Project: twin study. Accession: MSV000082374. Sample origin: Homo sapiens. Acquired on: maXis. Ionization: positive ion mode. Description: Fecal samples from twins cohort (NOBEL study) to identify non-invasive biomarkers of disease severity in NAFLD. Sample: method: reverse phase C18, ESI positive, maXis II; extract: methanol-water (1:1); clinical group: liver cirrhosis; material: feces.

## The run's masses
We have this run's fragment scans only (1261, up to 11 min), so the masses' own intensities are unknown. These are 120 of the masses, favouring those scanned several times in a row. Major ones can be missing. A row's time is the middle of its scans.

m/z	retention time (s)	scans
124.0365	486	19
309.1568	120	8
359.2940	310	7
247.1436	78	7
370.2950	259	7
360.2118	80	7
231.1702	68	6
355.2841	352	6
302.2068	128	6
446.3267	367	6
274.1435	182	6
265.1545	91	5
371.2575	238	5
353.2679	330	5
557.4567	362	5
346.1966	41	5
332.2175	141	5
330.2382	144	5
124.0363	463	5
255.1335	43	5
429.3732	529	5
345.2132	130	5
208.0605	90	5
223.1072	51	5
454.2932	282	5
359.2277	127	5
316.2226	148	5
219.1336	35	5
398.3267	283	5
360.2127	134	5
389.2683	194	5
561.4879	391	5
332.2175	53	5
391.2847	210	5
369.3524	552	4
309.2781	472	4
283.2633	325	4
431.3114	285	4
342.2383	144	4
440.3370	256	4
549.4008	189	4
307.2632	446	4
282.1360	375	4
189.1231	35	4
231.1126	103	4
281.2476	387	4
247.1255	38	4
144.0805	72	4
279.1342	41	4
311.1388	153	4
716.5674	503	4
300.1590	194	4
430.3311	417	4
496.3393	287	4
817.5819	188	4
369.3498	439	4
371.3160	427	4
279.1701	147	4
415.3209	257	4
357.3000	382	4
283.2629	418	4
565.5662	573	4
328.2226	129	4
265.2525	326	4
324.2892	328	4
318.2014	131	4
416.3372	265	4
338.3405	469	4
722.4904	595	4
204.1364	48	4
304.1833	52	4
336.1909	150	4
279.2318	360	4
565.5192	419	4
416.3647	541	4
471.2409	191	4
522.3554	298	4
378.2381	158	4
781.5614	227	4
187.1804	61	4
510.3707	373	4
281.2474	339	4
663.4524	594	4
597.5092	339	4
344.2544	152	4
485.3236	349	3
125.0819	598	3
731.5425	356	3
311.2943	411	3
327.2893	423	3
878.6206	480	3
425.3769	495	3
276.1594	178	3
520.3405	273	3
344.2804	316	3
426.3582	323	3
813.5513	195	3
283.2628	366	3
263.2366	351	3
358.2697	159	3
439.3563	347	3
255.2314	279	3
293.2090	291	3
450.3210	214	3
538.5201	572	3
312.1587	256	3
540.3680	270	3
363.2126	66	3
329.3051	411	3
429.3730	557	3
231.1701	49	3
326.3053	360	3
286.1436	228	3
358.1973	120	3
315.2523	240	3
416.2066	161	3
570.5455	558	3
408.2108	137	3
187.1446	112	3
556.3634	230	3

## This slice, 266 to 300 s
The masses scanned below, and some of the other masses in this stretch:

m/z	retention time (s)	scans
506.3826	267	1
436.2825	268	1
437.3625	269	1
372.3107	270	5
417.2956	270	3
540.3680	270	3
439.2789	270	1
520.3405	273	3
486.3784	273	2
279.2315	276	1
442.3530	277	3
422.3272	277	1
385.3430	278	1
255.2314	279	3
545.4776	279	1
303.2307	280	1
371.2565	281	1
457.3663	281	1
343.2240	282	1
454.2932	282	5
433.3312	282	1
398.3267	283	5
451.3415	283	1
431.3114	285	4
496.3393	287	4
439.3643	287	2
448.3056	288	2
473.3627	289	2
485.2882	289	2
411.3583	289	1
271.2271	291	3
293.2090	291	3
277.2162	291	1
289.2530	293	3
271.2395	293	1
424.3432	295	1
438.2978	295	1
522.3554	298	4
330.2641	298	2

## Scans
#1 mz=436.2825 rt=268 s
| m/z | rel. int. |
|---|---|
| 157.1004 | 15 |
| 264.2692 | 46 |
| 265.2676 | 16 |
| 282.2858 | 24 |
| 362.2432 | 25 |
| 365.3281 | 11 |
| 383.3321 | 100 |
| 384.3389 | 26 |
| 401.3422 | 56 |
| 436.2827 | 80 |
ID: Best ion formula, uncertain: C21H43NO6P+. A better scan would help confirm this.

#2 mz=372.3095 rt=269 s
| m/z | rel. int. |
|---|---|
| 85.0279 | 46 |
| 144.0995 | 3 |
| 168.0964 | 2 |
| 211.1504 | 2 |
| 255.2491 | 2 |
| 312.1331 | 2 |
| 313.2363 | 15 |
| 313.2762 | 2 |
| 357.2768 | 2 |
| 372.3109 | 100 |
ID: The ion is C21H42NO4+. Class: Fatty Acyls.
Annotated peaks: 372.3109: C21H42NO4+ precursor; 313.2363: C18H33O4+ (loss of C3H9N); 85.0279: C4H5O2+

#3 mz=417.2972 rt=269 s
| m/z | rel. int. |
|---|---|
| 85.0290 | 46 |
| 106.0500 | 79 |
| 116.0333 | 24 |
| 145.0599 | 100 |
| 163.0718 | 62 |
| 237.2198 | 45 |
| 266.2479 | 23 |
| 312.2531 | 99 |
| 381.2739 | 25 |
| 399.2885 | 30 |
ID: Ion C21H41N2O6+, likely [M+H]+ of C21H40N2O6; structure open. Class: Carboxylic acids and derivatives.
Annotated peaks: 381.2739: C21H37N2O4+ (loss of 2 H2O); 312.2531: C18H34NO3+; 266.2479: C17H32NO+; 237.2198: C16H29O+; 163.0718: C5H11N2O4+; 145.0599: C5H9N2O3+; 116.0333: C4H6NO3+; 106.0500: C3H8NO3+; 85.0290: C4H5O2+
Possible structures for C21H40N2O6 [M+H]+ (probability): CCCCCCCCCCCCCC(O)CC(=O)NCC(=O)NC(CO)C(=O)O (in silico): 0.20; CC(C)CCCCCCCCCCC(O)CC(=O)NCC(=O)NC(CO)C(=O)O (in silico): 0.04; none of these: 0.76

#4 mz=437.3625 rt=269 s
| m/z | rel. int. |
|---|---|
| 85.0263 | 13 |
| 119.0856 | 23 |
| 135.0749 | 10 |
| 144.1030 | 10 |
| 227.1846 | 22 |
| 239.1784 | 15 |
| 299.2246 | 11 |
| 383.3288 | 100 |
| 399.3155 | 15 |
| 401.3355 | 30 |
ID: Best ion formula, uncertain: C27H49O4+.
Annotated peaks: 383.3288: C27H43O+ (loss of 3 H2O); 239.1784: C18H23+; 119.0856: C9H11+
Possible structures for C27H48O4 [M+H]+ (probability): CC(CCC(O)C(C)(C)O)C1CCC2C3C(O)CC4CC(O)CCC4(C)C3CCC12C: 0.10; Certonardosterol F, CC(C)C(O)CCC(C)C1CC(O)C2C3CC(O)C4CC(O)CCC4(C)C3CCC12C: 0.10; CC(CCCC(C)(C)O)C1CCC2C3CC(O)C4(O)CC(O)CCC4(C)C3CCC12C: 0.05; none of these: 0.75

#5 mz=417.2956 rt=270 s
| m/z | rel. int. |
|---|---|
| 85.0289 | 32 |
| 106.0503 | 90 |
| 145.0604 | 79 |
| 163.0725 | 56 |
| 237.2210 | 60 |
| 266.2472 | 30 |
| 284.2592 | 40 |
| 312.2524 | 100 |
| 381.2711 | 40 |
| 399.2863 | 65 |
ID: Ion C21H41N2O6+, likely [M+H]+ of C21H40N2O6; structure open. Class: Carboxylic acids and derivatives.
Annotated peaks: 399.2863: C21H39N2O5+ (loss of H2O); 312.2524: C18H34NO3+; 266.2472: C17H32NO+; 237.2210: C16H29O+; 145.0604: C5H9N2O3+; 106.0503: C3H8NO3+; 85.0289: C4H5O2+
Possible structures for C21H40N2O6 [M+H]+ (probability): CCCCCCCCCCCCCC(O)CC(=O)NCC(=O)NC(CO)C(=O)O (in silico): 0.15; CC(C)CCCCCCCCCCC(O)CC(=O)NCC(=O)NC(CO)C(=O)O (in silico): 0.06; none of these: 0.79

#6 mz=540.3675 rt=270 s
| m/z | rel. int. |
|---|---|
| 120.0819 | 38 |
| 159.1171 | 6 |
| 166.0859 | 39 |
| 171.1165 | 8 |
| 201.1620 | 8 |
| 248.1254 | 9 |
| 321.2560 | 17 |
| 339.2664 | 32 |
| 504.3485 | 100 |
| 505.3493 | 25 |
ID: Likely Phenylalanine conjugated chenodeoxycholic acid, CC(CCC(=O)NC(Cc1ccccc1)C(=O)O)C1CCC2C3C(O)CC4CC(O)CCC4(C)C3CCC12C or a close isomer (C33H49NO5, [M+H]+). A better scan would help confirm this.
Annotated peaks: 504.3485: C33H46NO3+ (loss of 2 H2O); 339.2664: C24H35O+; 321.2560: C24H33+; 171.1165: C13H15+; 166.0859: C9H12NO2+; 159.1171: C12H15+
Possible structures for C33H49NO5 [M+H]+ (probability): Phenylalanine conjugated chenodeoxycholic acid, CC(CCC(=O)NC(Cc1ccccc1)C(=O)O)C1CCC2C3C(O)CC4CC(O)CCC4(C)C3CCC12C: 0.22; Phe-DCA, CC(CCC(=O)NC(Cc1ccccc1)C(=O)O)C1CCC2C3CCC4CC(O)CCC4(C)C3CC(O)C12C: 0.12; tyrosinolithocholic acid, CC(CCC(=O)NC(Cc1ccc(O)cc1)C(=O)O)C1CCC2C3CCC4CC(O)CCC4(C)C3CCC12C: 0.05; none of these: 0.61

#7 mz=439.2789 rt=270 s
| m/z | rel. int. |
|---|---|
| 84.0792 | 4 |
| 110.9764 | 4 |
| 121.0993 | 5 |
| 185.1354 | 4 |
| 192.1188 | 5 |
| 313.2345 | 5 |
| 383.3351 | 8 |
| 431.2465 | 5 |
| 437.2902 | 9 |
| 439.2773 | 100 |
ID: Comes out with scan 3, and together they fit one molecule, C21H40N2O6, as [M+H]+ there and [M+Na]+ here. The ion is then C21H40N2NaO6+.

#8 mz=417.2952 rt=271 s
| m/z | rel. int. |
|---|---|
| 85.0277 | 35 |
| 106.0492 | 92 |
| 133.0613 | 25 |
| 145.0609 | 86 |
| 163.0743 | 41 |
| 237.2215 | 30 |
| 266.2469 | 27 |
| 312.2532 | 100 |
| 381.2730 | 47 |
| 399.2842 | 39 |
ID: Best ion formula, uncertain: C21H41N2O6+.
Annotated peaks: 399.2842: C21H39N2O5+ (loss of H2O); 381.2730: C21H37N2O4+ (loss of 2 H2O); 312.2532: C18H34NO3+; 266.2469: C17H32NO+; 237.2215: C16H29O+; 163.0743: C10H11O2+; 145.0609: C5H9N2O3+; 133.0613: C4H9N2O3+; 106.0492: C3H8NO3+; 85.0277: C4H5O2+
Possible structures for C21H40N2O6 [M+H]+ (probability): CCCCCCCCCCCCCC(O)CC(=O)NCC(=O)NC(CO)C(=O)O (in silico): 0.09; CCCCCCCCCCCCCCC(O)C(=O)NCC(=O)NC(CO)C(=O)O (in silico): 0.05; none of these: 0.86

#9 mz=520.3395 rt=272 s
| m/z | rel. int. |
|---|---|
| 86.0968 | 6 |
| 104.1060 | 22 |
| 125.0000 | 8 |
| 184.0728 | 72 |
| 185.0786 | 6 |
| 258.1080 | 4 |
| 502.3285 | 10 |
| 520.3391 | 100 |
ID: LPC 18:2, C26H50NO7P, [M+H]+; lysophosphatidylcholine by its class-specific fragments. Double-bond position and branching are not determined.
Annotated peaks: 520.3391: C26H51NO7P+ precursor; 502.3285: C26H49NO6P+ (loss of H2O); 258.1080: C8H21NO6P+; 184.0728: C5H15NO4P+; 125.0000: C2H6O4P+; 104.1060: C5H14NO+; 86.0968: C5H12N+

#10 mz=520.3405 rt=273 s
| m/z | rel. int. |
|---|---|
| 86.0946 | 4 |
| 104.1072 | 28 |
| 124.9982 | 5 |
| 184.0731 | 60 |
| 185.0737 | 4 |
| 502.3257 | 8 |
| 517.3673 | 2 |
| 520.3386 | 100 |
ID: lysophosphatidylcholine; LPC 18:2; C26H50NO7P; [M+H]+.
Annotated peaks: 520.3386: C26H51NO7P+ precursor; 502.3257: C26H49NO6P+ (loss of H2O); 184.0731: C5H15NO4P+; 104.1072: C5H14NO+

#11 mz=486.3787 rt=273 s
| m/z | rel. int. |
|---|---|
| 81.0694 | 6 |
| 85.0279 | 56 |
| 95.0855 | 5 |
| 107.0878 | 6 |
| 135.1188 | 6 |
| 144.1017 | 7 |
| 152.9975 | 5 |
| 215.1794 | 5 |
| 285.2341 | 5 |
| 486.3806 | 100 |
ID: CAR 20:1;O2, C27H51NO6, [M+H]+; acylcarnitine by its class-specific fragments.
Annotated peaks: 486.3806: C27H52NO6+ precursor; 215.1794: C16H23+; 144.1017: C7H14NO2+; 95.0855: C7H11+; 85.0279: C4H5O2+; 81.0694: C6H9+

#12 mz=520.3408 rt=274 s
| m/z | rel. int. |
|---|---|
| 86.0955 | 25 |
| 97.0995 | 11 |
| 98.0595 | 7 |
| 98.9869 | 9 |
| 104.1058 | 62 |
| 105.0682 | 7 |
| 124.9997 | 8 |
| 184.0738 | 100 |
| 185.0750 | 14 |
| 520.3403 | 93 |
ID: [M+H]+ of LPC 18:2, C26H50NO7P (rule-based lipid annotation).
Annotated peaks: 520.3403: C26H51NO7P+ precursor; 184.0738: C5H15NO4P+; 124.9997: C2H6O4P+; 104.1058: C5H14NO+; 98.0595: C5H8NO+; 86.0955: C5H12N+

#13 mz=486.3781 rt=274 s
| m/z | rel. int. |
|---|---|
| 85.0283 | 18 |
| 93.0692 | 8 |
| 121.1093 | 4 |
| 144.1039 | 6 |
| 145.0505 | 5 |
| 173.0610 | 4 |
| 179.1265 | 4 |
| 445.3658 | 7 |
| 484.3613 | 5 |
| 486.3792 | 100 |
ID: Best ion formula, uncertain: C27H52NO6+.

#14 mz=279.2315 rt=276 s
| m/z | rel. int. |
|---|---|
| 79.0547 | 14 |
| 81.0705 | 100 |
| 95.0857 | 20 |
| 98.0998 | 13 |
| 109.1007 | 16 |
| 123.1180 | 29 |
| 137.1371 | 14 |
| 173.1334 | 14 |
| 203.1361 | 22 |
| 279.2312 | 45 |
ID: Tentatively the lipid FA 18:3 (C18H30O2, [M+H]+).

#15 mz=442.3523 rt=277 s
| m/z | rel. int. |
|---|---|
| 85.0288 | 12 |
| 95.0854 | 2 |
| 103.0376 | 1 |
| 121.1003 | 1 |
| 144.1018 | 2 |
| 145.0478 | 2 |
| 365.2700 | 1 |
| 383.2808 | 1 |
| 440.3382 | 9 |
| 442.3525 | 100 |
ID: acylcarnitine; CAR 18:1;O; C25H47NO5; [M+H]+.
Annotated peaks: 442.3525: C25H48NO5+ precursor; 144.1018: C7H14NO2+; 121.1003: C9H13+; 95.0854: C7H11+; 85.0288: C4H5O2+

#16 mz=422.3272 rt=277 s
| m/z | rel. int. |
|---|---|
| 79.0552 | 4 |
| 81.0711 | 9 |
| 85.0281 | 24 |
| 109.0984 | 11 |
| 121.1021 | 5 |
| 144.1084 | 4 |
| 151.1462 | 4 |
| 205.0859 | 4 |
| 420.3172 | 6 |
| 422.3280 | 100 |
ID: Small ions: 85.0281 C4H5O2+.

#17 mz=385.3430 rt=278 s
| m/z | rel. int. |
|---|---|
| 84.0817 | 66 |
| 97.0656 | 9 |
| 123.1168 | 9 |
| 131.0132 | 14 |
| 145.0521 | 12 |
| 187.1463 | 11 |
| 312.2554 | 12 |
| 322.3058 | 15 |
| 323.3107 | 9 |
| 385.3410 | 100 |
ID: The ion is C22H45N2O3+. A better scan would help confirm this.

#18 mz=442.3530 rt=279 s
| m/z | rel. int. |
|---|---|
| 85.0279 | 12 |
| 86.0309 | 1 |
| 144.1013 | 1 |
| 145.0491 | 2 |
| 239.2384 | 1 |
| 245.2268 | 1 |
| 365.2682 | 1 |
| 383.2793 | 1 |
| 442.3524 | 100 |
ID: Level 3: CAR 18:1;O | C25H47NO5 | [M+H]+.
Annotated peaks: 442.3524: C25H48NO5+ precursor; 383.2793: C22H39O5+ (loss of C3H9N); 365.2682: C22H37O4+; 145.0491: C6H9O4+; 144.1013: C7H14NO2+; 85.0279: C4H5O2+

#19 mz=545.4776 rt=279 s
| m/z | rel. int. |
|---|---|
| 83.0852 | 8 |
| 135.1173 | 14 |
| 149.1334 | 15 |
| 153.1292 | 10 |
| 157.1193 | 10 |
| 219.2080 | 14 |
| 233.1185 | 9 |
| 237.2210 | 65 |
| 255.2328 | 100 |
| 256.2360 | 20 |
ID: The ion is C32H65O6+. A better scan would help confirm this.

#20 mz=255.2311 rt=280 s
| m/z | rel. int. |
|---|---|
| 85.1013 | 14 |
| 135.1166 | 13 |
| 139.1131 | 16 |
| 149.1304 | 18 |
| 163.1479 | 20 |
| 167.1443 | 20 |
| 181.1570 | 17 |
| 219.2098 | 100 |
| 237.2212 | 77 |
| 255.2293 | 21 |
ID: The ion is C16H31O2+.
Annotated peaks: 255.2293: C16H31O2+ precursor; 237.2212: C16H29O+ (loss of H2O); 219.2098: C16H27+ (loss of 2 H2O); 135.1166: C10H15+; 85.1013: C6H13+

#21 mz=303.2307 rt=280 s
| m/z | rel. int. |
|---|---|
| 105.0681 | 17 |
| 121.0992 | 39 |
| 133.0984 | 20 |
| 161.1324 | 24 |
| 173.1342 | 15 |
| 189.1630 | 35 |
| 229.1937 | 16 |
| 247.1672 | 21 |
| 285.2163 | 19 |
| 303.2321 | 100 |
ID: The ion is C20H31O2+. A better scan would help confirm this.

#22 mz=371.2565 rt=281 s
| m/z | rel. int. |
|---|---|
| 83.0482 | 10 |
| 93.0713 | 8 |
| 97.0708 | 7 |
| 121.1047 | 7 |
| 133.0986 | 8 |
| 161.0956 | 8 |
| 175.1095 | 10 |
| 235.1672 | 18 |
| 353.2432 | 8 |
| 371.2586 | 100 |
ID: Best ion formula, uncertain: C24H35O3+.

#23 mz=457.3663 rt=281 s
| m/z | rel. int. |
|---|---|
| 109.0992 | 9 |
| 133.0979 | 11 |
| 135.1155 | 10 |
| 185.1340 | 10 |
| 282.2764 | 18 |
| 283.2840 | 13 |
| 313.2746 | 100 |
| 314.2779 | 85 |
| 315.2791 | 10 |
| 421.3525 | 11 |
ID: The ion is C30H49O3+. A better scan would help confirm this. Some main peaks are unassigned, so the spectrum may be mixed.

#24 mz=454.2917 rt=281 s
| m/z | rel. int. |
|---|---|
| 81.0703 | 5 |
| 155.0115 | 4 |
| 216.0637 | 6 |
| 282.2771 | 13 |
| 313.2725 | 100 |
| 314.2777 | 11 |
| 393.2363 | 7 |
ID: LPE 16:0, C21H44NO7P, [M+H]+; lysophosphatidylethanolamine by its class-specific fragments. The spectrum gives chain length, not branching or attachment site.
Annotated peaks: 313.2725: C19H37O3+; 282.2771: C18H36NO+; 81.0703: C6H9+

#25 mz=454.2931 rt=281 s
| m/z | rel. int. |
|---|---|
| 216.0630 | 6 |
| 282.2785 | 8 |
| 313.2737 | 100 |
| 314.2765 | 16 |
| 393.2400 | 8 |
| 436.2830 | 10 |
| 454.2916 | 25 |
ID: LPE 16:0, C21H44NO7P, [M+H]+; lysophosphatidylethanolamine by its class-specific fragments.
Annotated peaks: 454.2916: C21H45NO7P+ precursor; 436.2830: C21H43NO6P+ (loss of H2O); 393.2400: C19H38O6P+ (loss of C2H7NO); 313.2737: C19H37O3+; 282.2785: C18H36NO+; 216.0630: C5H15NO6P+

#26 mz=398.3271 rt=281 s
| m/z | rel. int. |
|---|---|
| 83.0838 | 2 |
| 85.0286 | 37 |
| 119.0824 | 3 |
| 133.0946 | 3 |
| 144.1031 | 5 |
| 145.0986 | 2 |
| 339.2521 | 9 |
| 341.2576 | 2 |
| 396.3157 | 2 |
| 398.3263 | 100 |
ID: The ion is C23H44NO4+. Class: Fatty Acyls.
Annotated peaks: 398.3263: C23H44NO4+ precursor; 339.2521: C20H35O4+ (loss of C3H9N); 85.0286: C4H5O2+

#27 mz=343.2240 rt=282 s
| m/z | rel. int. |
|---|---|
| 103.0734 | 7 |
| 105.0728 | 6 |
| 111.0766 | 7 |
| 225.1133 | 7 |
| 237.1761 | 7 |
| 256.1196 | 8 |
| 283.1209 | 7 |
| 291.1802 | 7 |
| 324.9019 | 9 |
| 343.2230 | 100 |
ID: Best ion formula, uncertain: C20H32NaO3+. A better scan would help confirm this.

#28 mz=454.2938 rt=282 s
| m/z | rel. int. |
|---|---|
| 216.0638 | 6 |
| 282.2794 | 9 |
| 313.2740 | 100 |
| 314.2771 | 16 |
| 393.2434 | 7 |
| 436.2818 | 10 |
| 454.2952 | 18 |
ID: Lipid: LPE 16:0 (C21H44NO7P, [M+H]+). The spectrum gives chain length, not branching or attachment site.
Annotated peaks: 454.2952: C21H45NO7P+ precursor; 436.2818: C21H43NO6P+ (loss of H2O); 313.2740: C19H37O3+; 282.2794: C18H36NO+

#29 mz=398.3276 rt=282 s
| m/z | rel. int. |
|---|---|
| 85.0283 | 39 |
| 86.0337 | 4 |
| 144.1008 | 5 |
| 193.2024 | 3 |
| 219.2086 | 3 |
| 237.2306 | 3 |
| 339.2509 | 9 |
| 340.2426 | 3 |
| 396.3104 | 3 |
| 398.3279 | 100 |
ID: Level 3: CAR 16:1 | C23H43NO4 | [M+H]+. Double-bond position and branching are not determined.
Annotated peaks: 398.3279: C23H44NO4+ precursor; 339.2509: C20H35O4+ (loss of C3H9N); 144.1008: C7H14NO2+; 85.0283: C4H5O2+

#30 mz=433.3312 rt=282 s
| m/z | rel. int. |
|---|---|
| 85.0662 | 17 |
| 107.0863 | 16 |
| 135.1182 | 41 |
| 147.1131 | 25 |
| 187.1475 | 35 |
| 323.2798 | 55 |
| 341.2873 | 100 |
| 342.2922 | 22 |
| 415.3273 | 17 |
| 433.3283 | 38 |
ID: Best ion formula, uncertain: C27H45O4+.

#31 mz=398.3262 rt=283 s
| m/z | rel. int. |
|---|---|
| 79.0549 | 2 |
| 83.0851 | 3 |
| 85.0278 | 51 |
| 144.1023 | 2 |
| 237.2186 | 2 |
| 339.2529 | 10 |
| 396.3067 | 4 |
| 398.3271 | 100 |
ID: Level 3: CAR 16:1 | C23H43NO4 | [M+H]+.
Annotated peaks: 398.3271: C23H44NO4+ precursor; 339.2529: C20H35O4+ (loss of C3H9N); 144.1023: C7H14NO2+; 85.0278: C4H5O2+; 83.0851: C6H11+; 79.0549: C6H7+

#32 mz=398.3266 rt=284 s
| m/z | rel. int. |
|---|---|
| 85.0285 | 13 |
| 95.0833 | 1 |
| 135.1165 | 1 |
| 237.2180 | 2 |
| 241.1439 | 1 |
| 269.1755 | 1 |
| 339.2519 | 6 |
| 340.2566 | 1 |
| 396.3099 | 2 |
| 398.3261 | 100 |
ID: Ion C23H44NO4+, likely [M]+ of C23H44NO4; structure open.
Annotated peaks: 398.3261: C23H44NO4+ precursor; 339.2519: C20H35O4+ (loss of C3H9N); 241.1439: C13H21O4+; 135.1165: C10H15+; 85.0285: C4H5O2+

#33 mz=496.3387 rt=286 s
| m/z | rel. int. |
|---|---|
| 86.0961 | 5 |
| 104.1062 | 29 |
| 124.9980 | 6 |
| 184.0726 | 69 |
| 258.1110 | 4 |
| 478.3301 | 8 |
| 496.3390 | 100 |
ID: Fragments are those of a lysophosphatidylcholine. Mass fits LPC 16:0, C24H50NO7P, as [M+H]+.
Annotated peaks: 496.3390: C24H51NO7P+ precursor; 478.3301: C24H49NO6P+ (loss of H2O); 184.0726: C5H15NO4P+; 104.1062: C5H14NO+; 86.0961: C5H12N+

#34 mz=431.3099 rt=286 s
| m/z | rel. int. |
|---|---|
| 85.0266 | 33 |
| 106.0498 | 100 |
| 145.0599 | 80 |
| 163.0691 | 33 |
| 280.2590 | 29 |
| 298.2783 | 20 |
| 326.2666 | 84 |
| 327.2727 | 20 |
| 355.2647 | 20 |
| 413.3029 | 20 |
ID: Best ion formula, uncertain: C22H43N2O6+.
Annotated peaks: 326.2666: C19H36NO3+; 145.0599: C5H9N2O3+; 106.0498: C3H8NO3+

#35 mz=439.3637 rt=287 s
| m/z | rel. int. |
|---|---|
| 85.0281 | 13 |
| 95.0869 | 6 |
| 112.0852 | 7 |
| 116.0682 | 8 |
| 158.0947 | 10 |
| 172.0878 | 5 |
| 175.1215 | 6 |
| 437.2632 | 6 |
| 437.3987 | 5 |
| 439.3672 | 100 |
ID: Small ions: 85.0281 C4H5O2+.

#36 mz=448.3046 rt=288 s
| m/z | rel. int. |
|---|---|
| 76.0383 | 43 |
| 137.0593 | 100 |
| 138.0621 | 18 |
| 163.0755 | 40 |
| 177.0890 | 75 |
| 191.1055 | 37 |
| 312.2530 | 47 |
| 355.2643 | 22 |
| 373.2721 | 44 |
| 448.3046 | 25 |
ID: The ion is C26H42NO5+.
Annotated peaks: 448.3046: C26H42NO5+ precursor; 373.2721: C24H37O3+ (loss of C2H5NO2); 312.2530: C18H34NO3+; 191.1055: C12H15O2+; 163.0755: C10H11O2+; 137.0593: C8H9O2+; 76.0383: C2H6NO2+

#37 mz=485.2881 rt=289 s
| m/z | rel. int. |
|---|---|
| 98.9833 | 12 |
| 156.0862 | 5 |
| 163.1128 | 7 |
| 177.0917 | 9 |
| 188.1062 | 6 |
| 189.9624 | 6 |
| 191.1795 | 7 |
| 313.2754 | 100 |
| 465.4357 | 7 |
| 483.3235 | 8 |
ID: Best ion formula, uncertain: C22H46O9P+. A better scan would help confirm this.

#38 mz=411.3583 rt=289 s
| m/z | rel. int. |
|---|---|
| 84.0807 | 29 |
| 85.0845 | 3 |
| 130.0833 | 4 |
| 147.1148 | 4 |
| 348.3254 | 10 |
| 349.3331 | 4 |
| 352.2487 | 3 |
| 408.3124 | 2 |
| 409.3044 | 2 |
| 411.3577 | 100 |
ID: Tentatively the lipid FA 18:1 amide of lysine (C24H46N2O3, [M+H]+).
Annotated peaks: 411.3577: C24H47N2O3+ precursor; 348.3254: C23H42NO+ (loss of CH5NO2); 84.0807: C5H10N+

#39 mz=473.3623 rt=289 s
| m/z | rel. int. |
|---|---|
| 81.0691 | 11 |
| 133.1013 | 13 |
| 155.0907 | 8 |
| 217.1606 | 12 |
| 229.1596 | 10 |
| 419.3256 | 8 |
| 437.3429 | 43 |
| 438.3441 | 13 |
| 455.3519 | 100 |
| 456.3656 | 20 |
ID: Ion C30H49O4+, likely [M+H]+ of C30H48O4; structure open.
Annotated peaks: 455.3519: C30H47O3+ (loss of H2O); 133.1013: C10H13+; 81.0691: C6H9+

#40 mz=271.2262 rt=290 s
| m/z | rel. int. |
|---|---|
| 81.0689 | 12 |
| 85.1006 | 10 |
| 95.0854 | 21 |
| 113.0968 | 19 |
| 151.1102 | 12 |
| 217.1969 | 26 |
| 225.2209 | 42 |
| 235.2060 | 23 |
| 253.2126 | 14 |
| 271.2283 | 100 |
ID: Neutral losses: CH2O2 to 225.2209. Small ions: 95.0854 C7H11+, 85.1006 C6H13+, 81.0689 C6H9+.

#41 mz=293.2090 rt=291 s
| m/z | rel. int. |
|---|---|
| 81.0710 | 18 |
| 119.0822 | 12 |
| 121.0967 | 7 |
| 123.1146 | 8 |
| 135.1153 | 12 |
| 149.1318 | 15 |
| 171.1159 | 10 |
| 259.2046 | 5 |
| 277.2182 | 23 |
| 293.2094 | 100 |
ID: Best ion formula, uncertain: C16H30NaO3+. This ion alone may not settle the call.

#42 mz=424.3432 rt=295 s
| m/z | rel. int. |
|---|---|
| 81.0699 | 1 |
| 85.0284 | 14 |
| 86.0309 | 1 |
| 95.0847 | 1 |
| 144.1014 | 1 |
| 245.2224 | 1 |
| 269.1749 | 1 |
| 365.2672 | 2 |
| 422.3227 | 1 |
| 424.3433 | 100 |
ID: [M+H]+ of CAR 18:2, C25H45NO4 (rule-based lipid annotation).
Annotated peaks: 424.3433: C25H46NO4+ precursor; 365.2672: C22H37O4+ (loss of C3H9N); 269.1749: C15H25O4+; 144.1014: C7H14NO2+; 95.0847: C7H11+; 85.0284: C4H5O2+; 81.0699: C6H9+

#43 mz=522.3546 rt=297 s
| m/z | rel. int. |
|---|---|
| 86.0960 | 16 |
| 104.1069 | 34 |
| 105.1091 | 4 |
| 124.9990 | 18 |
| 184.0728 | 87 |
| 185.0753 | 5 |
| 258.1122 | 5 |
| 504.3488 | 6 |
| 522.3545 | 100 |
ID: LPC 18:1, C26H52NO7P, [M+H]+; lysophosphatidylcholine by its class-specific fragments. Double-bond position and branching are not determined.
Annotated peaks: 522.3545: C26H53NO7P+ precursor; 184.0728: C5H15NO4P+; 124.9990: C2H6O4P+; 104.1069: C5H14NO+; 86.0960: C5H12N+

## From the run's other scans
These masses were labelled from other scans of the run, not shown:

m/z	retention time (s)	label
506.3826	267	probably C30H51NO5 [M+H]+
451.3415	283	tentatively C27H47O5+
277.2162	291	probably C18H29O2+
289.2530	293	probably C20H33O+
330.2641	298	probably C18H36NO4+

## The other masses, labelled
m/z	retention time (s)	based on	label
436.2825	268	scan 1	tentatively C21H43NO6P+
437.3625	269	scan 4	tentatively C27H49O4+
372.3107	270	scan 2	C21H42NO4+
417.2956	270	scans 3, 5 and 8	probably C21H40N2O6 [M+H]+
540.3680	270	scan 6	likely Phenylalanine conjugated chenodeoxycholic acid or an isomer, C33H49NO5 [M+H]+
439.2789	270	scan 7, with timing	probably [M+Na]+ of the molecule that gives 417.2956 (C21H40N2O6)
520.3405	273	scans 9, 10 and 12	LPC 18:2, C26H50NO7P [M+H]+
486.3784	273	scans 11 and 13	CAR 20:1;O2, C27H51NO6 [M+H]+
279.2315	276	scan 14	tentatively FA 18:3, C18H30O2 [M+H]+
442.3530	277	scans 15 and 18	CAR 18:1;O, C25H47NO5 [M+H]+
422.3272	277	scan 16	no label
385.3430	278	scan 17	probably C22H45N2O3+
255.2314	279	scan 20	C16H31O2+
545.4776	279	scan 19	probably C32H65O6+
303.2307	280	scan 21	probably C20H31O2+
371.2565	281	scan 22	tentatively C24H35O3+
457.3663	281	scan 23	probably C30H49O3+ (the spectrum may be mixed)
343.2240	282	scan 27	tentatively C20H32NaO3+
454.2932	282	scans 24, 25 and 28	LPE 16:0, C21H44NO7P [M+H]+
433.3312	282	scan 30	tentatively C27H45O4+
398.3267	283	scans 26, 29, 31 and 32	CAR 16:1, C23H43NO4 [M+H]+
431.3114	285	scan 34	tentatively C22H43N2O6+
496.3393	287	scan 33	LPC 16:0, C24H50NO7P [M+H]+
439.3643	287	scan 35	no label
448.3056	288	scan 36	C26H42NO5+
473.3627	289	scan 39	probably C30H48O4 [M+H]+
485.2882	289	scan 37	tentatively C22H46O9P+
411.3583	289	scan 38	tentatively FA 18:1 amide of lysine, C24H46N2O3 [M+H]+
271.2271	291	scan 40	no label
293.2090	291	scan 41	tentatively C16H30NaO3+
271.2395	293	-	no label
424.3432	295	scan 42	CAR 18:2, C25H45NO4 [M+H]+
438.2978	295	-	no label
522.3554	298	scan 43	LPC 18:1, C26H52NO7P [M+H]+

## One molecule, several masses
- At 270 s, 2 masses probably come from one molecule, C21H40N2O6: 417.2956 [M+H]+ and 439.2789 [M+Na]+.